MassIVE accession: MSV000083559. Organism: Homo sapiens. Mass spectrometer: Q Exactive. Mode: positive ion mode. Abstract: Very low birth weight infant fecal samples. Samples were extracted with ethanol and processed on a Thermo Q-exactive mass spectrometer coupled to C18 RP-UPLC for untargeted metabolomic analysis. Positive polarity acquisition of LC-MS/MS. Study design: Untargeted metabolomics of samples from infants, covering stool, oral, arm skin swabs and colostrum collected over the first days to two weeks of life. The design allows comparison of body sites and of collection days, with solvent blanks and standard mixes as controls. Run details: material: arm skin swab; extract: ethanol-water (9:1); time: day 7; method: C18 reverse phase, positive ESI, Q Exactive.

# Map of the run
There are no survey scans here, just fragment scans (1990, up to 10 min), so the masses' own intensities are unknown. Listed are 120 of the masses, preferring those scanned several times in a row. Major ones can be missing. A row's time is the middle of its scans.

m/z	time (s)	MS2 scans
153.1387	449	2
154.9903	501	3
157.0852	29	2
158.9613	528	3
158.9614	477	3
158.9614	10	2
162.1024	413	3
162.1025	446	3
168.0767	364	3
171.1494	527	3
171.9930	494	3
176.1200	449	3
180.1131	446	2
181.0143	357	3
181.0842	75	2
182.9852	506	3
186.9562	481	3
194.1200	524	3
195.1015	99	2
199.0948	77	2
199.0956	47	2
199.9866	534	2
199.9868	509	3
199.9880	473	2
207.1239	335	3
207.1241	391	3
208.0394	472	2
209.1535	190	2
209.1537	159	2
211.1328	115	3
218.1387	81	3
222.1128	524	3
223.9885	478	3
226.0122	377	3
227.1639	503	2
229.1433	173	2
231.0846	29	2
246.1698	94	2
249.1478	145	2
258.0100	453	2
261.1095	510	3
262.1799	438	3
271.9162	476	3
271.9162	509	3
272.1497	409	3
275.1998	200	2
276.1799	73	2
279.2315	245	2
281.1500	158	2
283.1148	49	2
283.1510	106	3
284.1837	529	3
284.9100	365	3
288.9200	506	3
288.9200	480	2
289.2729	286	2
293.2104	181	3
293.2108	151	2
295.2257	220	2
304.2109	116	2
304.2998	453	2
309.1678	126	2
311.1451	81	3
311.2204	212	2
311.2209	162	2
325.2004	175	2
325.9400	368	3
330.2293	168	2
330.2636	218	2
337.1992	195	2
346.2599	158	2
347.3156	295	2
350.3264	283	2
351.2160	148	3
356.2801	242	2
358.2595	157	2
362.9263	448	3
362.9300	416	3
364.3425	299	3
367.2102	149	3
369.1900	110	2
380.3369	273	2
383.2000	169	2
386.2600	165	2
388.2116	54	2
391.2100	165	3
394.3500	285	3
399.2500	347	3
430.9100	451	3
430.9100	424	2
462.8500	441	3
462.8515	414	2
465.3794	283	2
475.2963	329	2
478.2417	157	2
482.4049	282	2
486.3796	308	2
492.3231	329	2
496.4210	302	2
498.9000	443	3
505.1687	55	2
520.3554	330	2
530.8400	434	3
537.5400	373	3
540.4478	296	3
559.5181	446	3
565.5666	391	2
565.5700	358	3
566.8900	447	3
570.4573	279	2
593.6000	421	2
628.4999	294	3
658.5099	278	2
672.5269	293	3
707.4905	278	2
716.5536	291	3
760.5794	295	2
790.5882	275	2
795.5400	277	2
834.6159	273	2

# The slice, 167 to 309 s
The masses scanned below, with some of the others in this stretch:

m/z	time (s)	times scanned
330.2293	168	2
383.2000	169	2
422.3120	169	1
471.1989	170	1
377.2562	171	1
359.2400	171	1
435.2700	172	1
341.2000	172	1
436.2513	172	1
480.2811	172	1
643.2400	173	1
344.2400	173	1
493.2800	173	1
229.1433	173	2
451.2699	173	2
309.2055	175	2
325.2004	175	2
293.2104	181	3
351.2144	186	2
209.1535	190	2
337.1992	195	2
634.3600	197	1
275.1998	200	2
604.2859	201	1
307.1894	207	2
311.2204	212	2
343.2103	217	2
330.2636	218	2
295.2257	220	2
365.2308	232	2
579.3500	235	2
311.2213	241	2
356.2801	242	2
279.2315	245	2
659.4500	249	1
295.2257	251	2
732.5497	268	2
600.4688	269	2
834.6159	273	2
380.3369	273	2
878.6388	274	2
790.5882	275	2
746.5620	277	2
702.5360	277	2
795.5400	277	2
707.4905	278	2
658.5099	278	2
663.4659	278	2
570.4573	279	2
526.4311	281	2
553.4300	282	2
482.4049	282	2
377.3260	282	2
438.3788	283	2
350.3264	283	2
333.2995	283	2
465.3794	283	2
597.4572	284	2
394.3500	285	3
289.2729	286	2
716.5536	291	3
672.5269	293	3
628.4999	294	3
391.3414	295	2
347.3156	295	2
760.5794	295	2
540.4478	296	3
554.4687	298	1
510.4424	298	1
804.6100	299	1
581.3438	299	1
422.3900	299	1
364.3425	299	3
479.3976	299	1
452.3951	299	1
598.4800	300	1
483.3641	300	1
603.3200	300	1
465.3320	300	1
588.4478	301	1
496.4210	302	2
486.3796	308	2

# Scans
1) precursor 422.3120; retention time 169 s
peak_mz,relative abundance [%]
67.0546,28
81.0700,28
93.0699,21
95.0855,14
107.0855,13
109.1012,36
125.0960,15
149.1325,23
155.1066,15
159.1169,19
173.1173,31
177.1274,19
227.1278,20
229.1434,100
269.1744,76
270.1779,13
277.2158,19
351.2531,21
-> Likely the lipid MG 18:1;O3 (C21H40O7, [M+NH4]+).
Annotated peaks:
351.2531 C21H35O4+
277.2158 C18H29O2+
229.1434 C12H21O4+
227.1278 C12H19O4+
177.1274 C12H17O+
173.1173 C9H17O3+
159.1169 C12H15+
155.1066 C9H15O2+
149.1325 C11H17+
109.1012 C8H13+
107.0855 C8H11+
95.0855 C7H11+
93.0699 C7H9+
81.0700 C6H9+
67.0546 C5H7+

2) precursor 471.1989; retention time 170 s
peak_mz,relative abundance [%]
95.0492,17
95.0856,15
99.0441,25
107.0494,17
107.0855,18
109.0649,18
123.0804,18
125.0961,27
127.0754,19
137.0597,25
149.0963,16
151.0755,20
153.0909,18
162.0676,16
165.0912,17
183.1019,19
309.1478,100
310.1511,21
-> Tentative composition C26H31O8+. This scan alone may not settle the call.
Annotated peaks:
309.1478 C20H21O3+ (loss of C6H10O5)
183.1019 C10H15O3+
165.0912 C10H13O2+
162.0676 C10H10O2+•
153.0909 C9H13O2+
151.0755 C9H11O2+
149.0963 C10H13O+
137.0597 C8H9O2+
127.0754 C7H11O2+
109.0649 C7H9O+
107.0855 C8H11+
107.0494 C7H7O+
99.0441 C5H7O2+
95.0856 C7H11+
95.0492 C6H7O+

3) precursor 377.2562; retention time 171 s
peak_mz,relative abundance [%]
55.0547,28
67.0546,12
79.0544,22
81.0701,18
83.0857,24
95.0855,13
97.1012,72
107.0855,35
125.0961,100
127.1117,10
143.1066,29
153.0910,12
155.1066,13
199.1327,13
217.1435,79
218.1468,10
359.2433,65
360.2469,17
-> Tentative composition C19H37O7+.
Annotated peaks:
359.2433 C19H35O6+ (loss of H2O)
217.1435 C11H21O4+ (loss of C8H16O3)
199.1327 C11H19O3+ (loss of C8H18O4)
155.1066 C9H15O2+
153.0910 C9H13O2+
143.1066 C8H15O2+
127.1117 C8H15O+
107.0855 C8H11+
97.1012 C7H13+
95.0855 C7H11+
83.0857 C6H11+
81.0701 C6H9+
79.0544 C6H7+
67.0546 C5H7+
55.0547 C4H7+

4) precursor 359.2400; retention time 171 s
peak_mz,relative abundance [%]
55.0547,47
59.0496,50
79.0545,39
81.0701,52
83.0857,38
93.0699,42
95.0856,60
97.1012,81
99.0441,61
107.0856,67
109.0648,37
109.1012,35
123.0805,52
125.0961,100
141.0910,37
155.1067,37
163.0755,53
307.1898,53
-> Ranked ion formulas (unconfirmed): C19H35O6+ 0.29. Small ions: 109.1012 C8H13+, 107.0856 C8H11+, 97.1012 C7H13+, 95.0856 C7H11+, 93.0699 C7H9+, 83.0857 C6H11+, 81.0701 C6H9+, 79.0545 C6H7+, 59.0496 C3H7O+, 55.0547 C4H7+.

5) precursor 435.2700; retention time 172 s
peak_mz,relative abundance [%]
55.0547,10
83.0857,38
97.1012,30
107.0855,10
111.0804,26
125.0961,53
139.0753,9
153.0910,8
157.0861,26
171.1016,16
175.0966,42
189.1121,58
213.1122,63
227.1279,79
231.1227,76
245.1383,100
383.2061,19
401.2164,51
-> Ranked ion formulas (unconfirmed): C20H39N2O8+ 0.10. Small ions: 107.0855 C8H11+, 97.1012 C7H13+, 83.0857 C6H11+, 55.0547 C4H7+.

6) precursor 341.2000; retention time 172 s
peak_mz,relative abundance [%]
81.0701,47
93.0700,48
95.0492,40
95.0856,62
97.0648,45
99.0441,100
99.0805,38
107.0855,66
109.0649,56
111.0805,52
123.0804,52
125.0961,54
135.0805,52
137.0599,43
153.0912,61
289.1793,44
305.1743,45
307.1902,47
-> Small ions: 107.0855 C8H11+, 95.0856 C7H11+, 93.0700 C7H9+, 81.0701 C6H9+.

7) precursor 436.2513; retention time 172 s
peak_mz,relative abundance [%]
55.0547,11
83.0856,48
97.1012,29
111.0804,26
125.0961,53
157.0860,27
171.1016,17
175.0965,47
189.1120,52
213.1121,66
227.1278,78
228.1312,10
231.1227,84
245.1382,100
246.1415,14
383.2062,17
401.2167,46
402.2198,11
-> Tentative composition C20H38NO9+.
Annotated peaks:
401.2167 C20H33O8+ (loss of H2O + NH3)
383.2062 C20H31O7+ (loss of 2 H2O + NH3)
245.1382 C12H21O5+ (loss of C8H17NO4)
231.1227 C11H19O5+
227.1278 C12H19O4+
213.1121 C11H17O4+
189.1120 C9H17O4+
175.0965 C8H15O4+
171.1016 C9H15O3+
157.0860 C8H13O3+
111.0804 C7H11O+
97.1012 C7H13+
83.0856 C6H11+
55.0547 C4H7+

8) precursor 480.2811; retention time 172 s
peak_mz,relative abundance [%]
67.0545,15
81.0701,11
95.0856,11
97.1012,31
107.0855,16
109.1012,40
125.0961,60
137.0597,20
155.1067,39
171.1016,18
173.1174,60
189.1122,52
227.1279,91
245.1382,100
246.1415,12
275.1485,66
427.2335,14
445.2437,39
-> Tentative composition C22H42NO10+.
Annotated peaks:
445.2437 C22H37O9+ (loss of H2O + NH3)
427.2335 C22H35O8+ (loss of 2 H2O + NH3)
275.1485 C13H23O6+
245.1382 C12H21O5+
227.1279 C12H19O4+
189.1122 C9H17O4+
173.1174 C9H17O3+
171.1016 C9H15O3+
155.1067 C9H15O2+
137.0597 C8H9O2+
109.1012 C8H13+
107.0855 C8H11+
97.1012 C7H13+
95.0856 C7H11+
81.0701 C6H9+
67.0545 C5H7+

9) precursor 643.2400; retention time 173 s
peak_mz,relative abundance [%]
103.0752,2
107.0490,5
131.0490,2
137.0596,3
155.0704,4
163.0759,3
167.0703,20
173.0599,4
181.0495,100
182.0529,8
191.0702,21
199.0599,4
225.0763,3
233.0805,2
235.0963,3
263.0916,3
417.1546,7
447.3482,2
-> Likely formula C33H38O13 ([M+H]+, ion C33H39O13+). Likely class: Furanoid lignans. This scan alone may not settle the call.
Annotated peaks:
417.1546 C22H25O8+
191.0702 C11H11O3+
181.0495 C9H9O4+
173.0599 C11H9O2+
167.0703 C9H11O3+
107.0490 C7H7O+

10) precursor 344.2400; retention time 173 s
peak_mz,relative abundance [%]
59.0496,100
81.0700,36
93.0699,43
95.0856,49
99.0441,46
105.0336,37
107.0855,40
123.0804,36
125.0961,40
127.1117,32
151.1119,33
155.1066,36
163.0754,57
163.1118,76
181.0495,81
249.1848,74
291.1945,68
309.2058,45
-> Small ions: 107.0855 C8H11+, 95.0856 C7H11+, 93.0699 C7H9+, 81.0700 C6H9+, 59.0496 C3H7O+.

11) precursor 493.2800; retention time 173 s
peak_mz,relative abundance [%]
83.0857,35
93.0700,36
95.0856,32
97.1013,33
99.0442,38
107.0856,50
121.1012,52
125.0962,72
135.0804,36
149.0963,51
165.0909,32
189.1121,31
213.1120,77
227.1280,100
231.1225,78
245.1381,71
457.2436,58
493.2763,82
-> Tentative composition C27H41O8+. This scan alone may not settle the call.
Annotated peaks:
493.2763 C27H41O8+ precursor
245.1381 C12H21O5+
231.1225 C11H19O5+
227.1280 C12H19O4+
213.1120 C11H17O4+
189.1121 C9H17O4+
165.0909 C10H13O2+
149.0963 C10H13O+
135.0804 C9H11O+
107.0856 C8H11+
99.0442 C5H7O2+
97.1013 C7H13+
95.0856 C7H11+
93.0700 C7H9+
83.0857 C6H11+

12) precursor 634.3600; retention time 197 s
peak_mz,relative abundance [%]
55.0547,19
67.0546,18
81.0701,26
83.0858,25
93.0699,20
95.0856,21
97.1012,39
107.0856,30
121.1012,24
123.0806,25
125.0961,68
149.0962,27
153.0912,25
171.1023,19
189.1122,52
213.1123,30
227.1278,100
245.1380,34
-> Ranked ion formulas (unconfirmed): C34H52NO10+ 0.18. Small ions: 107.0856 C8H11+, 97.1012 C7H13+, 95.0856 C7H11+, 93.0699 C7H9+, 83.0858 C6H11+, 81.0701 C6H9+, 67.0546 C5H7+, 55.0547 C4H7+.

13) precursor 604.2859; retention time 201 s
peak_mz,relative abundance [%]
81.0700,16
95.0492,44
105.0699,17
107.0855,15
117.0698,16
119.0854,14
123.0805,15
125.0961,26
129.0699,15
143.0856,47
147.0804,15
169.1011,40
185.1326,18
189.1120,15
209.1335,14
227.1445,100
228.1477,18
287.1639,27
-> Small ions: 169.1011 C13H13+, 143.0856 C11H11+, 129.0699 C10H9+, 119.0854 C9H11+, 117.0698 C9H9+, 107.0855 C8H11+, 105.0699 C8H9+, 81.0700 C6H9+.

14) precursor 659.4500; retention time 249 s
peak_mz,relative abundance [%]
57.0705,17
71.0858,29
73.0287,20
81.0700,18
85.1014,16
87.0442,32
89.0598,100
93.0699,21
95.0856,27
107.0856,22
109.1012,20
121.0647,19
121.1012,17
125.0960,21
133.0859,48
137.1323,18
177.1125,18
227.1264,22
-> Tentative composition C39H63O8+. This spectrum alone may not be enough to confirm it.
Annotated peaks:
227.1264 C12H19O4+
137.1323 C10H17+
121.0647 C8H9O+
109.1012 C8H13+
107.0856 C8H11+
95.0856 C7H11+
93.0699 C7H9+
87.0442 C4H7O2+
85.1014 C6H13+
81.0700 C6H9+
73.0287 C3H5O2+
71.0858 C5H11+
57.0705 C4H9+
Candidates for C39H62O8 [M+H]+, with the chance of each:
C=CC=CCCC1OC2CCC3(C)OC4C(O)CC5(C)OC(CCC=C(C)C(C)=CCO)C(C)CC5OC4CC3OC2CCC1(C)O, p=26%
other, p=74%

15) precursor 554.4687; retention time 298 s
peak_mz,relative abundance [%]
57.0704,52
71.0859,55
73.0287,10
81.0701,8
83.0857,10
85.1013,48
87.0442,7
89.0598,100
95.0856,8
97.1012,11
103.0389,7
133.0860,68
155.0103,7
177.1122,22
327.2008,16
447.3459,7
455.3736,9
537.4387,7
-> Small ions: 103.0389 C4H7O3+, 97.1012 C7H13+, 95.0856 C7H11+, 89.0598 C4H9O2+, 87.0442 C4H7O2+, 85.1013 C6H13+, 83.0857 C6H11+, 81.0701 C6H9+, 73.0287 C3H5O2+, 71.0859 C5H11+, 57.0704 C4H9+.

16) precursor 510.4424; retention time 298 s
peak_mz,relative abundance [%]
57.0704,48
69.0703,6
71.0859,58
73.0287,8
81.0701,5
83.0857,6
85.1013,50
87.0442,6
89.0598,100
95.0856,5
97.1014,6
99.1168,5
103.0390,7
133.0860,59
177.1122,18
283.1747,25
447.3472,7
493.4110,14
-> Small ions: 103.0390 C4H7O3+, 99.1168 C7H15+, 97.1014 C7H13+, 95.0856 C7H11+, 89.0598 C4H9O2+, 87.0442 C4H7O2+, 85.1013 C6H13+, 83.0857 C6H11+, 81.0701 C6H9+, 73.0287 C3H5O2+, 71.0859 C5H11+, 69.0703 C5H9+, 57.0704 C4H9+.

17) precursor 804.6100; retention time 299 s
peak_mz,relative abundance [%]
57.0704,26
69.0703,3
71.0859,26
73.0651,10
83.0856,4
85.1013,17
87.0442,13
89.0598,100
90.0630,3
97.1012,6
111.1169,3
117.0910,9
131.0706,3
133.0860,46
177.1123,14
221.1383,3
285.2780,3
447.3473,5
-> Tentatively CCCCCCCCCCCCCCOCCOCCOCCOCCOCCOCCOCCOCCOCCOCCOCCOCCOCCO or a related isomer (C40H82O14, [M+NH4]+).
Annotated peaks:
177.1123 C8H17O4+
133.0860 C6H13O3+
117.0910 C6H13O2+
97.1012 C7H13+
89.0598 C4H9O2+
87.0442 C4H7O2+
85.1013 C6H13+
83.0856 C6H11+
73.0651 C4H9O+
71.0859 C5H11+
57.0704 C4H9+

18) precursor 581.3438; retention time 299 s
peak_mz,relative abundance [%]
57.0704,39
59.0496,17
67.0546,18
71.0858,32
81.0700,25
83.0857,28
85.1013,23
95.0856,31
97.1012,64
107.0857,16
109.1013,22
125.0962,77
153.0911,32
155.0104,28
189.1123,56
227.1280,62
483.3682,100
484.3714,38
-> Likely the lipid PA 25:1;O2 (C28H53O10P, [M+H]+).
Annotated peaks:
483.3682 C28H51O6+ (loss of H3PO4)
227.1280 C12H19O4+
189.1123 C9H17O4+
155.0104 C3H8O5P+
153.0911 C9H13O2+
109.1013 C8H13+
107.0857 C8H11+
97.1012 C7H13+
95.0856 C7H11+
85.1013 C6H13+
83.0857 C6H11+
81.0700 C6H9+
71.0858 C5H11+
67.0546 C5H7+
59.0496 C3H7O+
57.0704 C4H9+

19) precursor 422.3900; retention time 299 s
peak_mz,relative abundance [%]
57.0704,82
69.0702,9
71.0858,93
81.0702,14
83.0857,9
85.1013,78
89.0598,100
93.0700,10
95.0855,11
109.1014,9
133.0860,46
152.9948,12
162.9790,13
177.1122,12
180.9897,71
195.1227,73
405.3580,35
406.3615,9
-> Small ions: 109.1014 C8H13+, 95.0855 C7H11+, 93.0700 C7H9+, 89.0598 C4H9O2+, 85.1013 C6H13+, 83.0857 C6H11+, 81.0702 C6H9+, 71.0858 C5H11+, 69.0702 C5H9+, 57.0704 C4H9+.

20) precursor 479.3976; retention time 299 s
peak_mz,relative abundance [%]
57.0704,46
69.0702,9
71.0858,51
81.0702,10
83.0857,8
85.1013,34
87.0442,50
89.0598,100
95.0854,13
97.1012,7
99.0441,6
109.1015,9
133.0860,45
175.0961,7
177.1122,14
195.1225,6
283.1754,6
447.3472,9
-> Tentatively 3,6,9,12,15,18-Hexaoxadotriacontan-1-ol, CCCCCCCCCCCCCCOCCOCCOCCOCCOCCOCCO or a related isomer (C26H54O7, [M+H]+). Likely class: Organooxygen compounds. This scan alone may not settle the call.
Annotated peaks:
283.1754 C12H27O7+ (loss of C14H28)
195.1225 C8H19O5+
175.0961 C8H15O4+
109.1015 C8H13+
99.0441 C5H7O2+
97.1012 C7H13+
95.0854 C7H11+
87.0442 C4H7O2+
85.1013 C6H13+
83.0857 C6H11+
81.0702 C6H9+
71.0858 C5H11+
69.0702 C5H9+
57.0704 C4H9+

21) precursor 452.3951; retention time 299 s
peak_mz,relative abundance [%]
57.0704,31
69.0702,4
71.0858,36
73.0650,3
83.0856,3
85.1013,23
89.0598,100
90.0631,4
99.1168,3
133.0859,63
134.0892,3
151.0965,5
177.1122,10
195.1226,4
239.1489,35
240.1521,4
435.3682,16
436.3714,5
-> Tentatively CCCCCCCCCCCCCCOCCOCCOCCOCCOCCO or a related isomer (C24H50O6, [M+NH4]+).
Annotated peaks:
435.3682 C24H51O6+ (loss of NH3)
239.1489 C10H23O6+
151.0965 C6H15O4+
85.1013 C6H13+
71.0858 C5H11+
57.0704 C4H9+

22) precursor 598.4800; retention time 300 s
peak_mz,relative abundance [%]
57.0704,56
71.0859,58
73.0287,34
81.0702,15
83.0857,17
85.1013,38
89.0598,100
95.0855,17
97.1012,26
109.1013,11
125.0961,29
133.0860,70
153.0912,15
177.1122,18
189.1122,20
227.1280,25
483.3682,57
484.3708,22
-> Small ions: 109.1013 C8H13+, 97.1012 C7H13+, 95.0855 C7H11+, 89.0598 C4H9O2+, 85.1013 C6H13+, 83.0857 C6H11+, 81.0702 C6H9+, 73.0287 C3H5O2+, 71.0859 C5H11+, 57.0704 C4H9+.

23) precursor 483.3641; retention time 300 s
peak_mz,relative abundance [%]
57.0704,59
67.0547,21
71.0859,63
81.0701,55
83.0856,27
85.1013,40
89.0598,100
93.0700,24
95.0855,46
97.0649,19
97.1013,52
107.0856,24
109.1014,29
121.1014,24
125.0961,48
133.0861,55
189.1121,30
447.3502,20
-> Ranked ion formulas (unconfirmed): C28H51O6+ 0.31. Small ions: 109.1014 C8H13+, 107.0856 C8H11+, 97.1013 C7H13+, 95.0855 C7H11+, 93.0700 C7H9+, 89.0598 C4H9O2+, 85.1013 C6H13+, 83.0856 C6H11+, 81.0701 C6H9+, 71.0859 C5H11+, 67.0547 C5H7+, 57.0704 C4H9+.

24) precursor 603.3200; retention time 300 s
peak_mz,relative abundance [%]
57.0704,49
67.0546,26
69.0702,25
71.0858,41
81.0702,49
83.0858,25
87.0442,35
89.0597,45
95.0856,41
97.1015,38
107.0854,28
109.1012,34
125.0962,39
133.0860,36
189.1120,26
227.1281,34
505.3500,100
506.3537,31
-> Ranked ion formulas (unconfirmed): C30H51O10S+ 0.15. Small ions: 109.1012 C8H13+, 107.0854 C8H11+, 97.1015 C7H13+, 95.0856 C7H11+, 89.0597 C4H9O2+, 87.0442 C4H7O2+, 83.0858 C6H11+, 81.0702 C6H9+, 71.0858 C5H11+, 69.0702 C5H9+, 67.0546 C5H7+, 57.0704 C4H9+.

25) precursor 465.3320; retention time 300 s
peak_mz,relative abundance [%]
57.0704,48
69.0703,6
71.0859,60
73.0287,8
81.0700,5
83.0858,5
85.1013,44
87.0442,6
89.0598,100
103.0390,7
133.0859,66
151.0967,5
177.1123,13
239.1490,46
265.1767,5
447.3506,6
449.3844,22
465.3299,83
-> Small ions: 103.0390 C4H7O3+, 89.0598 C4H9O2+, 87.0442 C4H7O2+, 85.1013 C6H13+, 83.0858 C6H11+, 81.0700 C6H9+, 73.0287 C3H5O2+, 71.0859 C5H11+, 69.0703 C5H9+, 57.0704 C4H9+.

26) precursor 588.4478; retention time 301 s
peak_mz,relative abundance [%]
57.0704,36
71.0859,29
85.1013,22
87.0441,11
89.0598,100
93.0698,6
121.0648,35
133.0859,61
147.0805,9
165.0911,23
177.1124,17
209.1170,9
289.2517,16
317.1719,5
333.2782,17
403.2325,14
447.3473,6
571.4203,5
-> Tentatively CCCCCCCCCCCCc1ccc(OCCOCCOCCOCCOCCOCCOCCO)cc1 or a related isomer (C32H58O8, [M+NH4]+).
Annotated peaks:
571.4203 C32H59O8+ (loss of NH3)
403.2325 C20H35O8+ (loss of C12H27N)
289.2517 C20H33O+
209.1170 C12H17O3+
165.0911 C10H13O2+
147.0805 C10H11O+
121.0648 C8H9O+
93.0698 C7H9+
87.0441 C4H7O2+
85.1013 C6H13+
71.0859 C5H11+
57.0704 C4H9+
Candidates for C32H58O8 [M+NH4]+, with the chance of each:
CCCCCCCCCCCCc1ccc(OCCOCCOCCOCCOCCOCCOCCO)cc1, p=9%
CCCCCCCCCCC(C)c1ccc(OCCOCCOCCOCCOCCOCCOCCO)cc1 (in silico), p=3%
other, p=88%

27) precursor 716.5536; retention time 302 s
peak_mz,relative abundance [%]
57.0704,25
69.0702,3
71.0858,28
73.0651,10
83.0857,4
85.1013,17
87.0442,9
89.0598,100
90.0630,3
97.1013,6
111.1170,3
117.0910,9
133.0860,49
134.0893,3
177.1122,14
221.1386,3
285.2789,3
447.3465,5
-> Tentatively CCCCCCCCCCCCCCOCCOCCOCCOCCOCCOCCOCCOCCOCCOCCOCCO or a related isomer (C36H74O12, [M+NH4]+). Likely class: Organooxygen compounds.
Annotated peaks:
177.1122 C8H17O4+
133.0860 C6H13O3+
117.0910 C6H13O2+
97.1013 C7H13+
89.0598 C4H9O2+
87.0442 C4H7O2+
85.1013 C6H13+
83.0857 C6H11+
73.0651 C4H9O+
71.0858 C5H11+
57.0704 C4H9+

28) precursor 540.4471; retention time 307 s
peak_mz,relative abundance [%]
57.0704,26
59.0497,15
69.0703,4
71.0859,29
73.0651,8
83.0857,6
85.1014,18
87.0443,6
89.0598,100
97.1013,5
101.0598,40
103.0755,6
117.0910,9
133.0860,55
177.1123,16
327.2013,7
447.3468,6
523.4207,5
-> Likely formula C28H58O8 ([M+NH4]+, ion C28H62NO8+).
Annotated peaks:
523.4207 C28H59O8+ (loss of NH3)
327.2013 C14H31O8+
117.0910 C6H13O2+
103.0755 C5H11O2+
101.0598 C5H9O2+
97.1013 C7H13+
87.0443 C4H7O2+
85.1014 C6H13+
83.0857 C6H11+
73.0651 C4H9O+
71.0859 C5H11+
69.0703 C5H9+
59.0497 C3H7O+
57.0704 C4H9+
Candidates for C28H58O8 [M+NH4]+, with the chance of each:
CCCCCCCCCCCCCCOCCOCCOCCOCCOCCOCCOCCO, p=50%
other, p=50%

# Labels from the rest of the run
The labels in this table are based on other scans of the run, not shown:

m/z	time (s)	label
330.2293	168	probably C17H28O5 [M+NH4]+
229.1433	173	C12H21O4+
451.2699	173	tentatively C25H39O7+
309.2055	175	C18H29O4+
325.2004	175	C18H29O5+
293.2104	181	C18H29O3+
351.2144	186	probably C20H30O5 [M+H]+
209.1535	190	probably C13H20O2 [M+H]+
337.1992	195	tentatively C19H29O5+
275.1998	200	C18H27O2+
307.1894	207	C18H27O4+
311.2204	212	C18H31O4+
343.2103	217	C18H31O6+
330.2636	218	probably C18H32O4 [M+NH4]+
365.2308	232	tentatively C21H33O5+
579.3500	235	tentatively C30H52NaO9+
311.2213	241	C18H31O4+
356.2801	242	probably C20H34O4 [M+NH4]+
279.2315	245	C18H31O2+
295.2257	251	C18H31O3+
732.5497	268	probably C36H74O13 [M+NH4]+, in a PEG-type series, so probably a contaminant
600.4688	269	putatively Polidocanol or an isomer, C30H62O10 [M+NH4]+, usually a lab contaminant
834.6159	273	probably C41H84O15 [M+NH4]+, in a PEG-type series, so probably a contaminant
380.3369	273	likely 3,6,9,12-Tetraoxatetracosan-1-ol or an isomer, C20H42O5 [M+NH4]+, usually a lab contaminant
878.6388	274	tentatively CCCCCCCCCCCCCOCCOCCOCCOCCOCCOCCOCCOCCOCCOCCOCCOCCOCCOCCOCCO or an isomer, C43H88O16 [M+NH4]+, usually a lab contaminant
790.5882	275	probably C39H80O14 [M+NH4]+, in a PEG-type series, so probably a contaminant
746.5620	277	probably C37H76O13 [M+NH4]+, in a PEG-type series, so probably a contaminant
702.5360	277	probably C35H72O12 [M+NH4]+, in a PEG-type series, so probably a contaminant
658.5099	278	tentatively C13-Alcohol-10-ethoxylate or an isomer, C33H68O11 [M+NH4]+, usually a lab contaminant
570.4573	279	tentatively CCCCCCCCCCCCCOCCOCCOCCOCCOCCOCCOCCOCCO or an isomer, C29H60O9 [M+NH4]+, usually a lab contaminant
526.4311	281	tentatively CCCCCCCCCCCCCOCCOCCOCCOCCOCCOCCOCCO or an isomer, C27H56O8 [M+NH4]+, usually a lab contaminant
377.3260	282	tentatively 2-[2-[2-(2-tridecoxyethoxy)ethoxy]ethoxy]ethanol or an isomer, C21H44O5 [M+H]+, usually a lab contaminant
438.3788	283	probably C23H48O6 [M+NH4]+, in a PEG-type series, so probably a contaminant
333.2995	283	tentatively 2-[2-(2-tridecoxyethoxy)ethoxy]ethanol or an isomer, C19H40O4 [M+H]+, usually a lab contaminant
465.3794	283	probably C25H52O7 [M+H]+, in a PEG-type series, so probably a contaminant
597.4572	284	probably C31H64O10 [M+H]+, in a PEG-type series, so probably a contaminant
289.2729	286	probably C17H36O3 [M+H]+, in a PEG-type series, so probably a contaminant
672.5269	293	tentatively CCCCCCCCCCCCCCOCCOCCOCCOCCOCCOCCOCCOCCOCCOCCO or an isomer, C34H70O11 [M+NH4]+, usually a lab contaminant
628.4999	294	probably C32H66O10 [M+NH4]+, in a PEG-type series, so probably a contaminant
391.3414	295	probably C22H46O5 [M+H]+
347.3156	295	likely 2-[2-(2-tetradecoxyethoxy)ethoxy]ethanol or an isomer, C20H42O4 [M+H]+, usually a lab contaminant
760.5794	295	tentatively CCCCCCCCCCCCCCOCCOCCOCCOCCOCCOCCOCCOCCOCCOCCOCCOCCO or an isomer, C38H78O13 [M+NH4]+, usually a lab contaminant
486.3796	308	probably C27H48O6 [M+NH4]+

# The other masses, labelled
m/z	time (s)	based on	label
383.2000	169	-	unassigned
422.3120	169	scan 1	likely MG 18:1;O3, C21H40O7 [M+NH4]+
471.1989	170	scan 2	tentatively C26H31O8+
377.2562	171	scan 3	tentatively C19H37O7+
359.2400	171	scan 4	unassigned
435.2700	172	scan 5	unassigned
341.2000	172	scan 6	unassigned
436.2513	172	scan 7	tentatively C20H38NO9+
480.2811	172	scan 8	tentatively C22H42NO10+
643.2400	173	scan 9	probably C33H38O13 [M+H]+
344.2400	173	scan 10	unassigned
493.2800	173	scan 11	tentatively C27H41O8+
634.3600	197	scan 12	unassigned
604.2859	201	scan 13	unassigned
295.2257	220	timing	probably [M+H-H2O]+ of the molecule that gives 330.2636 (C18H32O4)
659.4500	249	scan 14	tentatively C39H63O8+
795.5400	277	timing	probably [M+Na]+ of the molecule that gives 790.5882 (C39H80O14), in a PEG-type series, so probably a contaminant
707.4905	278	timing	probably [M+Na]+ of the molecule that gives 702.5360 (C35H72O12), in a PEG-type series, so probably a contaminant
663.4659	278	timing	probably [M+Na]+ of the molecule that gives 658.5099 (tentatively C13-Alcohol-10-ethoxylate or an isomer), usually a lab contaminant
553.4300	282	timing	probably [M+H]+ of the molecule that gives 570.4573 (tentatively CCCCCCCCCCCCCOCCOCCOCCOCCOCCOCCOCCOCCO or an isomer), usually a lab contaminant
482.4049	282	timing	probably [M+NH4]+ of the molecule that gives 465.3794 (C25H52O7), in a PEG-type series, so probably a contaminant
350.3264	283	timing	probably [M+NH4]+ of the molecule that gives 333.2995 (tentatively 2-[2-(2-tridecoxyethoxy)ethoxy]ethanol or an isomer), usually a lab contaminant
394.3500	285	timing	probably [M+NH4]+ of the molecule that gives 377.3260 (C21H44O5), usually a lab contaminant
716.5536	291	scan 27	tentatively CCCCCCCCCCCCCCOCCOCCOCCOCCOCCOCCOCCOCCOCCOCCOCCO or an isomer, C36H74O12 [M+NH4]+, usually a lab contaminant
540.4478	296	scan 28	probably C28H58O8 [M+NH4]+, in a PEG-type series, so probably a contaminant
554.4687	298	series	probably an ethoxylated polymer, in a series 44.026 Da apart in neutral mass
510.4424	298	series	probably an ethoxylated polymer, in a series 44.026 Da apart in neutral mass
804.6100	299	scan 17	tentatively CCCCCCCCCCCCCCOCCOCCOCCOCCOCCOCCOCCOCCOCCOCCOCCOCCOCCO or an isomer, C40H82O14 [M+NH4]+, usually a lab contaminant
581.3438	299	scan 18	likely PA 25:1;O2, C28H53O10P [M+H]+
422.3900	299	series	probably an ethoxylated polymer, in a series 44.026 Da apart in neutral mass
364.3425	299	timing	probably [M+NH4]+ of the molecule that gives 347.3156 (likely 2-[2-(2-tetradecoxyethoxy)ethoxy]ethanol or an isomer), usually a lab contaminant
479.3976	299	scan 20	tentatively 3,6,9,12,15,18-Hexaoxadotriacontan-1-ol or an isomer, C26H54O7 [M+H]+, usually a lab contaminant
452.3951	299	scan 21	tentatively CCCCCCCCCCCCCCOCCOCCOCCOCCOCCO or an isomer, C24H50O6 [M+NH4]+, usually a lab contaminant
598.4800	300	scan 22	unassigned
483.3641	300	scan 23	unassigned
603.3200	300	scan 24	unassigned
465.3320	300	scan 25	unassigned
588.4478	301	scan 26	tentatively CCCCCCCCCCCCc1ccc(OCCOCCOCCOCCOCCOCCOCCO)cc1 or an isomer, C32H58O8 [M+NH4]+, usually a lab contaminant
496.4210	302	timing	probably [M+NH4]+ of the molecule that gives 479.3976 (tentatively 3,6,9,12,15,18-Hexaoxadotriacontan-1-ol or an isomer), usually a lab contaminant

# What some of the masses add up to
- At 218 s, 2 masses probably come from one molecule, C18H32O4: 330.2636 [M+NH4]+ and 295.2257 [M+H-H2O]+.
- At 275 s, 2 masses probably come from one molecule, C39H80O14, in a PEG-type series, so probably a contaminant: 790.5882 [M+NH4]+ and 795.5400 [M+Na]+.
- At 277 s, 2 masses probably come from one molecule, C35H72O12, in a PEG-type series, so probably a contaminant: 702.5360 [M+NH4]+ and 707.4905 [M+Na]+.
- At 278 s, 2 masses probably come from one molecule, tentatively C13-Alcohol-10-ethoxylate or an isomer (C33H68O11), usually a lab contaminant: 658.5099 [M+NH4]+ and 663.4659 [M+Na]+.
- At 279 s, 2 masses probably come from one molecule, tentatively CCCCCCCCCCCCCOCCOCCOCCOCCOCCOCCOCCOCCO or an isomer (C29H60O9), usually a lab contaminant: 570.4573 [M+NH4]+ and 553.4300 [M+H]+.
- At 282 s, 2 masses probably come from one molecule, tentatively 2-[2-[2-(2-tridecoxyethoxy)ethoxy]ethoxy]ethanol or an isomer (C21H44O5), usually a lab contaminant: 377.3260 [M+H]+ and 394.3500 [M+NH4]+.
- At 283 s, 2 masses probably come from one molecule, tentatively 2-[2-(2-tridecoxyethoxy)ethoxy]ethanol or an isomer (C19H40O4), usually a lab contaminant: 333.2995 [M+H]+ and 350.3264 [M+NH4]+.
- At 283 s, 2 masses probably come from one molecule, C25H52O7, in a PEG-type series, so probably a contaminant: 465.3794 [M+H]+ and 482.4049 [M+NH4]+.
- At 295 s, 2 masses probably come from one molecule, likely 2-[2-(2-tetradecoxyethoxy)ethoxy]ethanol or an isomer (C20H42O4), usually a lab contaminant: 347.3156 [M+H]+ and 364.3425 [M+NH4]+.
- At 299 s, 2 masses probably come from one molecule, tentatively 3,6,9,12,15,18-Hexaoxadotriacontan-1-ol or an isomer (C26H54O7), usually a lab contaminant: 479.3976 [M+H]+ and 496.4210 [M+NH4]+.